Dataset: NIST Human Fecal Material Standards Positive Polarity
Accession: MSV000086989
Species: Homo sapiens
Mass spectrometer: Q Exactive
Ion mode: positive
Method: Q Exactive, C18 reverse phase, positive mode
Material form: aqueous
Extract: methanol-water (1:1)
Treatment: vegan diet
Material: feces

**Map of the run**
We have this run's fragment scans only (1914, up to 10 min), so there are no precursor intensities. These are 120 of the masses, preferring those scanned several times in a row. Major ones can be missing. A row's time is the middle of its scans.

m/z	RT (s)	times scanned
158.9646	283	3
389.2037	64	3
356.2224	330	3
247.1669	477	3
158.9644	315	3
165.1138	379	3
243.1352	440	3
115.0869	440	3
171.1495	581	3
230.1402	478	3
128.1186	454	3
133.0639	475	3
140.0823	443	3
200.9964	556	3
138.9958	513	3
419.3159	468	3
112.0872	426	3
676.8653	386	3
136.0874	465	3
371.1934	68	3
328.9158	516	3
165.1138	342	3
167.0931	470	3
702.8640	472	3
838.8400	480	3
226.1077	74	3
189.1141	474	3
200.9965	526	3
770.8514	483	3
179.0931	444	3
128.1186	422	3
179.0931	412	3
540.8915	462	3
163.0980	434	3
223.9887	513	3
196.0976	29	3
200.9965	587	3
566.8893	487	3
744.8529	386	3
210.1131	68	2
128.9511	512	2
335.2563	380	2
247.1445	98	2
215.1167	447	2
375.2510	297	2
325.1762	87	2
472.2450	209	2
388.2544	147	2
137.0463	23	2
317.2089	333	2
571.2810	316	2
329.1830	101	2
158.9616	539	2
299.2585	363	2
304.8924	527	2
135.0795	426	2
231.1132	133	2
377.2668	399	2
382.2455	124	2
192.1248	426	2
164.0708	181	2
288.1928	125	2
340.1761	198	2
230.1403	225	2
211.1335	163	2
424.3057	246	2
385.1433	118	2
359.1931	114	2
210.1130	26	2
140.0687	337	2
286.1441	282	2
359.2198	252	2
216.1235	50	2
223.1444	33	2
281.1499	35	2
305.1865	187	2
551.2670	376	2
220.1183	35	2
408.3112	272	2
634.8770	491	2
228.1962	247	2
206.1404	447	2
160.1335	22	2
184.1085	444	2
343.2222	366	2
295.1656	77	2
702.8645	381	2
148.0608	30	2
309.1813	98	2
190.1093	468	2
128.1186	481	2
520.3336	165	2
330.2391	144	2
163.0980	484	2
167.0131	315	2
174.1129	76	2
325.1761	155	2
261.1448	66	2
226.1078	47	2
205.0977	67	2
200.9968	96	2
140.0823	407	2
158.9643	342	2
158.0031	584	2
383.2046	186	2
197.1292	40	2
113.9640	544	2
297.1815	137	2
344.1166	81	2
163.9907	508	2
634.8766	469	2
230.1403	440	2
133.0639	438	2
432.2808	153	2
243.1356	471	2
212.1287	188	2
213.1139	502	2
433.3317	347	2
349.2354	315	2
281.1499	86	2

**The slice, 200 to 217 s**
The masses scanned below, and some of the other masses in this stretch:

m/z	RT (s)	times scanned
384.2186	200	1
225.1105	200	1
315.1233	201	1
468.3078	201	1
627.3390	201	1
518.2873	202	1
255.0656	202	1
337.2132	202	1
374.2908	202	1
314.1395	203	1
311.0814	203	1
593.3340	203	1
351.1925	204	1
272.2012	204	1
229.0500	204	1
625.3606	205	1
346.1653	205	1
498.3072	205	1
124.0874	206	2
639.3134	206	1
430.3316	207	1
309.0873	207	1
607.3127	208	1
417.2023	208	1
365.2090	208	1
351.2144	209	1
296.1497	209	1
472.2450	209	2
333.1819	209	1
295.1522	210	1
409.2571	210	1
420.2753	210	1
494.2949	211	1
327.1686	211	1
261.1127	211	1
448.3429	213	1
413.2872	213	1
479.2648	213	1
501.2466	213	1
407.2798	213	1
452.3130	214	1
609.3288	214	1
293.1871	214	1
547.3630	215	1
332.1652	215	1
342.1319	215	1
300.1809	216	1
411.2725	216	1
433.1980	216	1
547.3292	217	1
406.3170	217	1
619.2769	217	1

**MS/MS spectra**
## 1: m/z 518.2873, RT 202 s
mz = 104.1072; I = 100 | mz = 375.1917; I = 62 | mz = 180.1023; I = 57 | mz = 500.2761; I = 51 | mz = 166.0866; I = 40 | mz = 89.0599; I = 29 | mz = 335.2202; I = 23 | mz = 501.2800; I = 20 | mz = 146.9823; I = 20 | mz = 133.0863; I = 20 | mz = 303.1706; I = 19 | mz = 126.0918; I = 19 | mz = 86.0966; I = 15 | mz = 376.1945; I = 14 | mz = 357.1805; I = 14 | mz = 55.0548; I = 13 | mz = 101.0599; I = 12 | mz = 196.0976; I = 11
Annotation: Tentative composition C23H46NNaO8P+. This ion alone may not settle the call. Confidence 0.50.
Fragment ions: m/z 55.0548 C4H7+ | m/z 86.0966 C5H12N+ | m/z 89.0599 C4H9O2+ | m/z 101.0599 C5H9O2+ | m/z 104.1072 C5H14NO+ | m/z 126.0918 C7H12NO+ | m/z 133.0863 C6H13O3+ | m/z 146.9823 C2H5NaO4P+ | m/z 166.0866 C9H12NO2+ | m/z 180.1023 C10H14NO2+ | m/z 196.0976 C10H14NO3+ | m/z 303.1706 C13H29NaO4P+ | m/z 335.2202 C18H32NaO4+ | m/z 357.1805 C16H31NaO5P+ | m/z 375.1917 C16H33NaO6P+ | m/z 500.2761 C23H44NNaO7P+ (loss of H2O)

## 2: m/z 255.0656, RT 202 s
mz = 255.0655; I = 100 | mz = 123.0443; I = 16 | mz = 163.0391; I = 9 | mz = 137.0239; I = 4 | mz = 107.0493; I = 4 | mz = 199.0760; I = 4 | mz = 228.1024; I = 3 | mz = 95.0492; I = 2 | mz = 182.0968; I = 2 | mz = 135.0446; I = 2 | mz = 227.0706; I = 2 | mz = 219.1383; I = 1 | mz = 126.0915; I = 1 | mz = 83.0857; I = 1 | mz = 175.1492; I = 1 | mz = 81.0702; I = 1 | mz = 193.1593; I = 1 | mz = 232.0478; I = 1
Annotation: [M+H]+ of C15H10O4; a weak lead is Hispidol, O=C1C(=Cc2ccc(O)cc2)Oc2cc(O)ccc21 or something close to it. Confidence 0.59.
Fragment ions: m/z 107.0493 C7H7O+ | m/z 123.0443 C7H7O2+ | m/z 135.0446 C8H7O2+ | m/z 137.0239 C7H5O3+ | m/z 163.0391 C9H7O3+ (loss of C6H4O) | m/z 199.0760 C13H11O2+ (loss of C2O2) | m/z 227.0706 C14H11O3+ (loss of CO) | m/z 255.0655 precursor
Chance of each structure for C15H10O4 [M+H]+: 15% Hispidol, O=C1C(=Cc2ccc(O)cc2)Oc2cc(O)ccc21 | 3% Daidzein, O=c1c(-c2ccc(O)cc2)coc2cc(O)ccc12 | 82% not listed

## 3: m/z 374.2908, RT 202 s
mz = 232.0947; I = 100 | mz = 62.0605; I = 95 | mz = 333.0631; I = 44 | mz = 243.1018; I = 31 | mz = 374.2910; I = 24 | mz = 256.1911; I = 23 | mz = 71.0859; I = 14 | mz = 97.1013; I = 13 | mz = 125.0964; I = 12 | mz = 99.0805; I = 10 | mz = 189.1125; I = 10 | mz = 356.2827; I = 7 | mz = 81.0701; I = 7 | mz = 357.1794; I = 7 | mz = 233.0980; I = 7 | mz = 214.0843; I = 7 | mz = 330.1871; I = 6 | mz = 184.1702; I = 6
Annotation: Tentative composition C20H40NO5+.

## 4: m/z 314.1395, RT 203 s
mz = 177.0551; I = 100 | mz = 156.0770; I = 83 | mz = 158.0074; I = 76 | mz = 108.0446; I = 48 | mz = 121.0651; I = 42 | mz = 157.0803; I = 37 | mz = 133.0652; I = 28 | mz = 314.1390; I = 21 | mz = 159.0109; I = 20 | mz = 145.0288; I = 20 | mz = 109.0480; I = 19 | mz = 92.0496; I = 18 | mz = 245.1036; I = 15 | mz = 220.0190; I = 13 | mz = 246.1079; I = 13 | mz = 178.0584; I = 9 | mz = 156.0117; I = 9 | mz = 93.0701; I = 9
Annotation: [M+H]+ of C18H19NO4; best candidate, uncertain: feruloyltyramine, COc1cc(C=CC(=O)NCCc2ccc(O)cc2)ccc1O.

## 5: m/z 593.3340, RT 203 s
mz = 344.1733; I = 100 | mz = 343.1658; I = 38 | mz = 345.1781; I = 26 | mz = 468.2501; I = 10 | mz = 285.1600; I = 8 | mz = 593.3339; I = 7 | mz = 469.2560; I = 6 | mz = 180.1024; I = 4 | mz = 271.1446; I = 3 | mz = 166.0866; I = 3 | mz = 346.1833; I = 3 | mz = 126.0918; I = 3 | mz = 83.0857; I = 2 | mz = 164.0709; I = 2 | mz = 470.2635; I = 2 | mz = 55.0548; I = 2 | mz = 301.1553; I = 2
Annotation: Likely formula C33H44N4O6 ([M+H]+, ion C33H45N4O6+). Confidence 0.73.
Fragment ions: m/z 180.1024 C10H14NO2+ | m/z 285.1600 C17H21N2O2+ | m/z 343.1658 C19H23N2O4+ | m/z 344.1733 C19H24N2O4+• | m/z 468.2501 C26H34N3O5+ | m/z 593.3339 precursor
Chance of each structure for C33H44N4O6 [M+H]+: 16% CCC1=C(C)C(Cc2[nH]c(C=C3N=C(CC4NC(=O)C(C)C4CC)C(C)=C3CCC(=O)O)c(CCC(=O)O)c2C)NC1=O (in silico) | 84% not listed

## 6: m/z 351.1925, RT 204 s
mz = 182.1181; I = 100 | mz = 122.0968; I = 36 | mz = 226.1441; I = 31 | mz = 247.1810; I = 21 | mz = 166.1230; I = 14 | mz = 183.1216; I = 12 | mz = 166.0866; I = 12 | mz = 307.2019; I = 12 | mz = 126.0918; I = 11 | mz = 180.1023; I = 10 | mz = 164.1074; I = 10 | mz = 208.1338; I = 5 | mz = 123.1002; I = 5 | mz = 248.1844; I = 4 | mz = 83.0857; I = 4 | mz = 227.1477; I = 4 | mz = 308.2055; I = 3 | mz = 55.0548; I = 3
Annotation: Tentative composition C18H27N2O5+. A better scan would help confirm this. Confidence 0.77.
Fragment ions: m/z 122.0968 C8H12N+ | m/z 126.0918 C7H12NO+ | m/z 164.1074 C10H14NO+ | m/z 166.0866 C9H12NO2+ | m/z 166.1230 C10H16NO+ | m/z 180.1023 C10H14NO2+ | m/z 182.1181 C10H16NO2+ | m/z 208.1338 C12H18NO2+ | m/z 226.1441 C12H20NO3+ | m/z 247.1810 C15H23N2O+ | m/z 307.2019 C17H27N2O3+ (loss of CO2)

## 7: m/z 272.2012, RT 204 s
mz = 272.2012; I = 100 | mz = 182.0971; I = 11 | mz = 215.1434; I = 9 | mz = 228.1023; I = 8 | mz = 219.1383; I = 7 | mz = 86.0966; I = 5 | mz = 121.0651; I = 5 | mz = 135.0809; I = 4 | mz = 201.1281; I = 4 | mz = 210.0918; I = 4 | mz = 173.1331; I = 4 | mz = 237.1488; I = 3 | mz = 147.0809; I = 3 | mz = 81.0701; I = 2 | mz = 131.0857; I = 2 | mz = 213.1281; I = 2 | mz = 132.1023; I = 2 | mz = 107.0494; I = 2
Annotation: The ion is C18H26NO+. Confidence 0.99.
Fragment ions: m/z 81.0701 C6H9+ | m/z 86.0966 C5H12N+ | m/z 107.0494 C7H7O+ | m/z 121.0651 C8H9O+ | m/z 131.0857 C10H11+ | m/z 135.0809 C9H11O+ | m/z 147.0809 C10H11O+ | m/z 173.1331 C13H17+ (loss of C5H9NO) | m/z 201.1281 C14H17O+ (loss of C4H9N) | m/z 213.1281 C15H17O+ (loss of C3H9N) | m/z 215.1434 C15H19O+ (loss of C3H7N) | m/z 272.2012 precursor

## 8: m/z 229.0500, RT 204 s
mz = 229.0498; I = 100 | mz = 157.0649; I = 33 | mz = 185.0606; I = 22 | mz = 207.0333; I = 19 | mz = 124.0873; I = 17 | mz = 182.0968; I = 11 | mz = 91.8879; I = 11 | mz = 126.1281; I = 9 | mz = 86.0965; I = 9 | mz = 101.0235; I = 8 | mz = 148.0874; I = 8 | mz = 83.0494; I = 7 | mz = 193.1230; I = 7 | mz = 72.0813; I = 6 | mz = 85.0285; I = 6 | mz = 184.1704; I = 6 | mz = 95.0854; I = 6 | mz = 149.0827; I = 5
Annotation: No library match. No formula scored well. Mass differences fit CO2 to 185.0606. Low-mass fragments fit 149.0827 C7H9N4+, 148.0874 C8H10N3+, 124.0873 C6H10N3+, 72.0813 C4H10N+.

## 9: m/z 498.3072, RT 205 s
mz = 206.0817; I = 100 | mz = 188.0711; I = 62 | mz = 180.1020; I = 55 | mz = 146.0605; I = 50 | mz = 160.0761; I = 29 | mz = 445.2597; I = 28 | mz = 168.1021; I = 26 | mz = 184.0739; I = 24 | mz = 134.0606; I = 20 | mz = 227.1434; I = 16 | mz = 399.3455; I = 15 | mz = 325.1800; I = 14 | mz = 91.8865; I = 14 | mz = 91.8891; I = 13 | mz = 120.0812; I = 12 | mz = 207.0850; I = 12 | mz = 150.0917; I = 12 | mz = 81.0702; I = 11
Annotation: Tentative composition C26H44NO8+. A better scan would help confirm this. Confidence 0.88.
Fragment ions: m/z 81.0702 C6H9+ | m/z 150.0917 C9H12NO+ | m/z 160.0761 C10H10NO+ | m/z 168.1021 C9H14NO2+ | m/z 180.1020 C10H14NO2+ | m/z 188.0711 C11H10NO2+ | m/z 206.0817 C11H12NO3+ | m/z 227.1434 C16H19O+ | m/z 445.2597 C26H37O6+ (loss of 2 H2O + NH3)

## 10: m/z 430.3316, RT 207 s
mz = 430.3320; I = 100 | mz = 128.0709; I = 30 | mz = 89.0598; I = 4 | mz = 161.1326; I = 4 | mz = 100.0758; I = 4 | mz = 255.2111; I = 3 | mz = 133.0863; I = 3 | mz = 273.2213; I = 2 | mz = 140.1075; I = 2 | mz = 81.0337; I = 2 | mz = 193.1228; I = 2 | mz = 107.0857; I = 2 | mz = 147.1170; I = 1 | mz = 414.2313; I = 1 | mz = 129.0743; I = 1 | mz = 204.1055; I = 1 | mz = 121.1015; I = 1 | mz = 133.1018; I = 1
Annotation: Likely formula C27H43NO3 ([M+H]+, ion C27H44NO3+). Confidence 0.89.
Fragment ions: m/z 81.0337 C5H5O+ | m/z 100.0758 C5H10NO+ | m/z 107.0857 C8H11+ | m/z 121.1015 C9H13+ | m/z 128.0709 C6H10NO2+ | m/z 133.1018 C10H13+ | m/z 140.1075 C8H14NO+ | m/z 147.1170 C11H15+ | m/z 161.1326 C12H17+ | m/z 193.1228 C12H17O2+ | m/z 255.2111 C19H27+ | m/z 273.2213 C19H29O+ | m/z 430.3320 precursor

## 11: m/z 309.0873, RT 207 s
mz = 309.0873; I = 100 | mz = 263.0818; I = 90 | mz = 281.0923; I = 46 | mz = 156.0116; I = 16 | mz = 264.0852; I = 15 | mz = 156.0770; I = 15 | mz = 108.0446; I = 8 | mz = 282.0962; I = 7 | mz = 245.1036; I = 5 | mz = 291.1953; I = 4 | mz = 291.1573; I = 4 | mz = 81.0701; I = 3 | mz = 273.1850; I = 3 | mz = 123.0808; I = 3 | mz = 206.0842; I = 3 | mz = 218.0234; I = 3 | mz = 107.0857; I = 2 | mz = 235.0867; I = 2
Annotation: [M+H]+ of C17H12N2O4, probably Flazin, O=C(O)c1cc2c([nH]c3ccccc32)c(-c2ccc(CO)o2)n1. Confidence 0.78.
Fragment ions: m/z 108.0446 C6H6NO+ | m/z 263.0818 C16H11N2O2+ (loss of CH2O2) | m/z 281.0923 C16H13N2O3+ (loss of CO) | m/z 309.0873 precursor
Chance of each structure for C17H12N2O4 [M+H]+: 78% Flazin, O=C(O)c1cc2c([nH]c3ccccc32)c(-c2ccc(CO)o2)n1 | 22% not listed

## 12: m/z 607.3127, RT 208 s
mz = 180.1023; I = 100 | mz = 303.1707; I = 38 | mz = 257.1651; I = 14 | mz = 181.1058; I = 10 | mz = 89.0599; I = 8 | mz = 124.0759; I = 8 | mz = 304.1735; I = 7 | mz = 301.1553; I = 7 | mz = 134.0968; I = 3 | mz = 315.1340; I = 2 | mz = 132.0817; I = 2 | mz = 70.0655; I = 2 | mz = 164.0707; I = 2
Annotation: Tentative composition C33H43N4O7+. Confidence 0.89. Likely class: Tetrapyrroles and derivatives.
Fragment ions: m/z 124.0759 C7H10NO+ | m/z 180.1023 C10H14NO2+ | m/z 257.1651 C16H21N2O+ | m/z 301.1553 C17H21N2O3+ | m/z 303.1707 C17H23N2O3+

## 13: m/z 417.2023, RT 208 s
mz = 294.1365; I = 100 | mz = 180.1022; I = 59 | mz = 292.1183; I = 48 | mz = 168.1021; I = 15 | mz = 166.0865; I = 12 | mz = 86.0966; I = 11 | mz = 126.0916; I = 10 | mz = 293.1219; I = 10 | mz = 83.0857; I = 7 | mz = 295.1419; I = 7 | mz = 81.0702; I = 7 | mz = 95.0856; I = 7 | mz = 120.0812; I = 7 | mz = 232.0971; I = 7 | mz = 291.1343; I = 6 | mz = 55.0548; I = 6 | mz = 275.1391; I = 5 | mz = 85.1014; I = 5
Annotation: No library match. Tentative formulas, best first: C22H29N2O6+, score 0.74. If right, neutral C22H28N2O6, [M+H]+. If C22H29N2O6+: fragments: 292.1183 C15H18NO5+, 291.1343 C15H19N2O4+, 275.1391 C15H19N2O3+, 232.0971 C13H14NO3+, 180.1022 C10H14NO2+, 168.1021 C9H14NO2+, 166.0865 C9H12NO2+, 126.0916 C7H12NO+, 120.0812 C8H10N+, 95.0856 C7H11+, 86.0966 C5H12N+, 85.1014 C6H13+, 83.0857 C6H11+, 81.0702 C6H9+, 55.0548 C4H7+.

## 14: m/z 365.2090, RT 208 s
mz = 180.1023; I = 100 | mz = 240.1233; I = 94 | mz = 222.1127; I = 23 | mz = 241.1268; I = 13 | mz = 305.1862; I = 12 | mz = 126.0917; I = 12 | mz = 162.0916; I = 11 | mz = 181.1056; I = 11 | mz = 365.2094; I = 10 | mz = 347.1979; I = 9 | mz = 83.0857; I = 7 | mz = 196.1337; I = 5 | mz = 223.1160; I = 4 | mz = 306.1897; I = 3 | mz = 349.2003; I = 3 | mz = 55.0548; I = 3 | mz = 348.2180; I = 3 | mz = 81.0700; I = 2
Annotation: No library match. No formula scored well. Low-mass fragments fit 126.0917 C7H12NO+, 83.0857 C6H11+.

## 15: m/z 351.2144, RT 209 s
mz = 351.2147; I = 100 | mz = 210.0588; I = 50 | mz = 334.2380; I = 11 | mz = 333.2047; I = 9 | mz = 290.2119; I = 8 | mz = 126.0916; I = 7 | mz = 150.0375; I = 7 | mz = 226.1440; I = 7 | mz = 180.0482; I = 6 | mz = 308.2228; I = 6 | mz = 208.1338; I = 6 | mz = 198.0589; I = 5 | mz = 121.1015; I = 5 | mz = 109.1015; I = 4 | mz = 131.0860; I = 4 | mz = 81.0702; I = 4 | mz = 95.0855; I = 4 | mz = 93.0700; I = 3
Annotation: Tentative composition C18H32NaO5+. The call may need more than this one scan.

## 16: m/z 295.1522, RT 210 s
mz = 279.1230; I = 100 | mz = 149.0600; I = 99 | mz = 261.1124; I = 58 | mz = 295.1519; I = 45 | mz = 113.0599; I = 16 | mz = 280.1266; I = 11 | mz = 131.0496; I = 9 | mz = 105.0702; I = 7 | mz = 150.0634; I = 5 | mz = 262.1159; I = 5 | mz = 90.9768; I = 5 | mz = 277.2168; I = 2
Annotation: The ion is C14H24NaO5+. This ion alone may not settle the call.

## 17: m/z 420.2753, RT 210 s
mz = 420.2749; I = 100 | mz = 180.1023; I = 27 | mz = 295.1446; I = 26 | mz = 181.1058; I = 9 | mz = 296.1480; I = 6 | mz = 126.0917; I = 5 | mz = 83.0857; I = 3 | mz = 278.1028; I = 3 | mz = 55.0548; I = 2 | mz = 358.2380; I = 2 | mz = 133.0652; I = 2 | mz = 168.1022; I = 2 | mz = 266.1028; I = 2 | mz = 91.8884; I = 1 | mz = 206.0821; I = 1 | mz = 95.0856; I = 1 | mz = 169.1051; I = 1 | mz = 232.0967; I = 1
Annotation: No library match. No formula scored well. Low-mass fragments fit 126.0917 C7H12NO+, 83.0857 C6H11+, 55.0548 C4H7+.

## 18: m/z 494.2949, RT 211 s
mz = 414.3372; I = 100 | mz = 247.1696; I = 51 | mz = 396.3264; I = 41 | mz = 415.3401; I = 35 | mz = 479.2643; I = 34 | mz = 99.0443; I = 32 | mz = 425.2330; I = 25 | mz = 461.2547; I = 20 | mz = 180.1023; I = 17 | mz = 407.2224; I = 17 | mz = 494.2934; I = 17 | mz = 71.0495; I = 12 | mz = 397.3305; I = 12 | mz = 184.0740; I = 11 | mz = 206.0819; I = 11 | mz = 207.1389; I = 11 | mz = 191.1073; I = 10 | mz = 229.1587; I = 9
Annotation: Likely formula C27H43NO5S ([M+H]+, ion C27H44NO5S+). A better scan would help confirm this. Confidence 0.75.
Fragment ions: m/z 71.0495 C4H7O+ | m/z 99.0443 C5H7O2+ | m/z 180.1023 C10H14NO2+ | m/z 191.1073 C12H15O2+ | m/z 206.0819 C11H12NO3+ | m/z 207.1389 C13H19O2+ | m/z 229.1587 C16H21O+ | m/z 247.1696 C16H23O2+ | m/z 396.3264 C27H42NO+ (loss of H2O4S) | m/z 414.3372 C27H44NO2+ (loss of SO3) | m/z 494.2934 precursor

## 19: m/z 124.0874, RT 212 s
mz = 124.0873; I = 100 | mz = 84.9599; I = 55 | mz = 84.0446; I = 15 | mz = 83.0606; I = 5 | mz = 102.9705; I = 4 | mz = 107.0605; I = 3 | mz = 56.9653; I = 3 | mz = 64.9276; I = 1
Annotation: Tentative composition C6H10N3+. The call may need more than this one scan.

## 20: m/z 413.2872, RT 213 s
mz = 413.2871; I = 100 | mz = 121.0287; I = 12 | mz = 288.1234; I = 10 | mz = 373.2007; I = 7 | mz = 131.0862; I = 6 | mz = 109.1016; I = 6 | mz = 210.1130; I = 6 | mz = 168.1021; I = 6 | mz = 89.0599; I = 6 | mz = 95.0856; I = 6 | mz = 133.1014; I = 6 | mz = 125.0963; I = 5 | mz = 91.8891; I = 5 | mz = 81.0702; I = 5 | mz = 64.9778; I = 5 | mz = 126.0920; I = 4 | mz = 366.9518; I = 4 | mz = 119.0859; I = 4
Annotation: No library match. No formula scored well. Low-mass fragments fit 133.1014 C10H13+, 131.0862 C10H11+, 126.0920 C7H12NO+, 125.0963 C8H13O+, 119.0859 C9H11+, 109.1016 C8H13+, 95.0856 C7H11+, 89.0599 C4H9O2+, 81.0702 C6H9+. Commonly read as 89.0599 (polyethylene glycol unit), though other structures fit.

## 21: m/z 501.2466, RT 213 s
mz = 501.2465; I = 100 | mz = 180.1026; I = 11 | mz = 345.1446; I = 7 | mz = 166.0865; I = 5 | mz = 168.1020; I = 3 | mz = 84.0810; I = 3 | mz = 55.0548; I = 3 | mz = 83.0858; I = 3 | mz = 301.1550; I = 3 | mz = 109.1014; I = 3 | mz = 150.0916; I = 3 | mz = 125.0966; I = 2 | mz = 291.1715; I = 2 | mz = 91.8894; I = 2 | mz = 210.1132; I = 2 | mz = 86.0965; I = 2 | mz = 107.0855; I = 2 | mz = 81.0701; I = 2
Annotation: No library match. No formula scored well. Low-mass fragments fit 150.0916 C9H12NO+, 125.0966 C8H13O+, 109.1014 C8H13+, 107.0855 C8H11+, 86.0965 C5H12N+, 84.0810 C5H10N+, 83.0858 C6H11+, 81.0701 C6H9+, 55.0548 C4H7+. Commonly read as 86.0965 (leucine or isoleucine immonium), 84.0810 (lysine or pipecolate immonium), though other structures fit.

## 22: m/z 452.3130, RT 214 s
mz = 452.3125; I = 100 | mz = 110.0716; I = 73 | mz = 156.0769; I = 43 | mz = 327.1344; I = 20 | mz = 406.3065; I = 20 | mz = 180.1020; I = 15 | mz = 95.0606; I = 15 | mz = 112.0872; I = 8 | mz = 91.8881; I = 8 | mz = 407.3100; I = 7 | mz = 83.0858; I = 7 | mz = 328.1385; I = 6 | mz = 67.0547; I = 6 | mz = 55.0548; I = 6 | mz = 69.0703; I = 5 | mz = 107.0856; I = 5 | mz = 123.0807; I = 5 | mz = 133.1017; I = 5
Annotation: Tentative composition C24H42N3O5+. Confidence 0.57.
Fragment ions: m/z 55.0548 C4H7+ | m/z 67.0547 C5H7+ | m/z 69.0703 C5H9+ | m/z 83.0858 C6H11+ | m/z 95.0606 C5H7N2+ | m/z 107.0856 C8H11+ | m/z 110.0716 C5H8N3+ | m/z 112.0872 C5H10N3+ | m/z 123.0807 C8H11O+ | m/z 133.1017 C10H13+ | m/z 156.0769 C6H10N3O2+ | m/z 180.1020 C10H14NO2+ | m/z 406.3065 C23H40N3O3+ (loss of CH2O2) | m/z 452.3125 precursor
Chance of each structure for C24H41N3O5 [M+H]+: 11% O=C(O)CCCCCCCCCCCCCCCCC(=O)NC(Cc1cnc[nH]1)C(=O)O (in silico) | 89% not listed

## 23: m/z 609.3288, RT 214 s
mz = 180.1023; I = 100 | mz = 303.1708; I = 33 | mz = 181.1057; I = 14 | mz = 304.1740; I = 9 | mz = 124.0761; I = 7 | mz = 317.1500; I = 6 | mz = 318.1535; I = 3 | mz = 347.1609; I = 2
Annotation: Tentative composition C33H45N4O7+. Confidence 0.87. Likely class: Tetrapyrroles and derivatives.
Fragment ions: m/z 124.0761 C7H10NO+ | m/z 180.1023 C10H14NO2+ | m/z 303.1708 C17H23N2O3+ | m/z 317.1500 C17H21N2O4+

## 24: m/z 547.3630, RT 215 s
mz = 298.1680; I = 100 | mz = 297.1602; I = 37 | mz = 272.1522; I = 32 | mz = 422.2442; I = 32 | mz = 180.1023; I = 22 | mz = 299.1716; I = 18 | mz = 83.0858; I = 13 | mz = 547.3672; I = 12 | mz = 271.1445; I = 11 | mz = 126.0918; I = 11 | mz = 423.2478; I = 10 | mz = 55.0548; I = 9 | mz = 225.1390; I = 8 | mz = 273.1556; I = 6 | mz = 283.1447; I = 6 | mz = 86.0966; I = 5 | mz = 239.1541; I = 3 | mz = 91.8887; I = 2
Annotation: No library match. No formula scored well. Low-mass fragments fit 126.0918 C7H12NO+, 86.0966 C5H12N+, 83.0858 C6H11+, 55.0548 C4H7+.

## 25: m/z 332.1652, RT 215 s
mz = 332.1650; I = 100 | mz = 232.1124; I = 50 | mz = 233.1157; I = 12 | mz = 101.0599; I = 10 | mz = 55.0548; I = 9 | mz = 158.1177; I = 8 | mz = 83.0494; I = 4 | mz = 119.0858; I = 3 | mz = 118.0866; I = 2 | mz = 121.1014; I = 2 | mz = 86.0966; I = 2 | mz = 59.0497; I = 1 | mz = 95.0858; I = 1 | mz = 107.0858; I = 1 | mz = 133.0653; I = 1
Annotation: Likely formula C22H22NO2 ([M]+, ion C22H22NO2+). A better scan would help confirm this. Confidence 0.80.
Fragment ions: m/z 55.0548 C4H7+ | m/z 83.0494 C5H7O+ | m/z 101.0599 C5H9O2+ | m/z 119.0858 C9H11+ | m/z 232.1124 C17H14N+ | m/z 332.1650 precursor
Chance of each structure for C22H22NO2 [M]+: 39% 5-(3,5-diphenylpyridin-1-ium-1-yl)pentanoic acid, O=C(O)CCCC[n+]1cc(-c2ccccc2)cc(-c2ccccc2)c1 | 5% O=C(O)CCCC[n+]1ccc(C=Cc2cccc3ccccc23)cc1 (in silico) | 56% not listed

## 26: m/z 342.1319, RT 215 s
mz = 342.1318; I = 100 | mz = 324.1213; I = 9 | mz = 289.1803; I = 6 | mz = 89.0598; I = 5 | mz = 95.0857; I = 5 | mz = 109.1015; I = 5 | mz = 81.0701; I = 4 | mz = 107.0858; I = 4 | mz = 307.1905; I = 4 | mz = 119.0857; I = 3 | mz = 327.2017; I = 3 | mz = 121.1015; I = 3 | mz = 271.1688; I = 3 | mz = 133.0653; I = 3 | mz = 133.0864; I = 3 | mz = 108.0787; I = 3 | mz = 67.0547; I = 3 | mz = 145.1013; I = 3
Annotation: Tentative composition C17H21NNaO5+. Confidence 0.80.
Fragment ions: m/z 67.0547 C5H7+ | m/z 81.0701 C6H9+ | m/z 95.0857 C7H11+ | m/z 107.0858 C8H11+ | m/z 108.0787 C5H11NNa+ | m/z 109.1015 C8H13+ | m/z 119.0857 C9H11+ | m/z 121.1015 C9H13+ | m/z 133.0653 C9H9O+ | m/z 145.1013 C11H13+ | m/z 324.1213 C17H19NNaO4+ (loss of H2O) | m/z 342.1318 precursor
Chance of each structure for C17H21NO5 [M+Na]+: 4% COc1ccc(C2CC(=O)C(C=NCCO)=C(O)C2)cc1OC | 4% O=C(NC12CC3CC(CC(C3)C1O)C2)c1cc(O)c(O)c(O)c1 (in silico) | 3% O=C(NC12CC3CC(CC(O)(C3)C1)C2)c1cc(O)c(O)c(O)c1 (in silico) | 89% not listed

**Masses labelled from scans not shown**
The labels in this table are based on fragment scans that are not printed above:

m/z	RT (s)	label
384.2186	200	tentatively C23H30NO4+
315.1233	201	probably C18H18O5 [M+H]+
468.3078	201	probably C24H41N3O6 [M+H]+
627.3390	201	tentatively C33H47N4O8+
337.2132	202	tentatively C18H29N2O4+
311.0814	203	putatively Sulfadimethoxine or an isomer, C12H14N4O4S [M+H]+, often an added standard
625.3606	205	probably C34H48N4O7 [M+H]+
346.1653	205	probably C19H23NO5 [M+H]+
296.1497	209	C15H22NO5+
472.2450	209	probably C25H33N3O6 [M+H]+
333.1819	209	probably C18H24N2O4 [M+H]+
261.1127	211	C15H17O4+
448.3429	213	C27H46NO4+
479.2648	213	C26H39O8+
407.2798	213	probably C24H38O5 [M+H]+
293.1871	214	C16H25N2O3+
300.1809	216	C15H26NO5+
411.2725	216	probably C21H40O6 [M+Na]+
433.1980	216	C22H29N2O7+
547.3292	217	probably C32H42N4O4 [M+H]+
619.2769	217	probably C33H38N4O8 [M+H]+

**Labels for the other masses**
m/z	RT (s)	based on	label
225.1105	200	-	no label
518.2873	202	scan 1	tentatively C23H46NNaO8P+
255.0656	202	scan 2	tentatively Hispidol or an isomer, C15H10O4 [M+H]+
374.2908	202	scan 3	tentatively C20H40NO5+
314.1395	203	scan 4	tentatively feruloyltyramine, C18H19NO4 [M+H]+
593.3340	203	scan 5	probably C33H44N4O6 [M+H]+
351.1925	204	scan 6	tentatively C18H27N2O5+
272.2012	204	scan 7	C18H26NO+
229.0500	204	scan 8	no label
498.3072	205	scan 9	tentatively C26H44NO8+
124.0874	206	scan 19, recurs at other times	tentatively C6H10N3+ (perhaps background, or a peak's tail)
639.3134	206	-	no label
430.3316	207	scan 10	probably C27H43NO3 [M+H]+
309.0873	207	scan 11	likely Flazin, C17H12N2O4 [M+H]+
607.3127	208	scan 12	tentatively C33H43N4O7+
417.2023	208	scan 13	no label
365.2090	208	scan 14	no label
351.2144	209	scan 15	tentatively C18H32NaO5+
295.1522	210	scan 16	probably C14H24NaO5+
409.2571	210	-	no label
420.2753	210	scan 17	no label
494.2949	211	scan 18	probably C27H43NO5S [M+H]+
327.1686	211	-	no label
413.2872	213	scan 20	no label
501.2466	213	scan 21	no label
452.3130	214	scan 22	tentatively C24H42N3O5+
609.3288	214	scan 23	tentatively C33H45N4O7+
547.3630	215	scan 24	no label
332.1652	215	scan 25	probably C22H22NO2 [M]+
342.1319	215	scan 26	tentatively C17H21NNaO5+
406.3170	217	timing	probably [M+NH4]+ of the molecule that gives 411.2725 (C21H40O6)

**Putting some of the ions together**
- At 216 s, 2 masses probably come from one molecule, C21H40O6: 411.2725 [M+Na]+ and 406.3170 [M+NH4]+.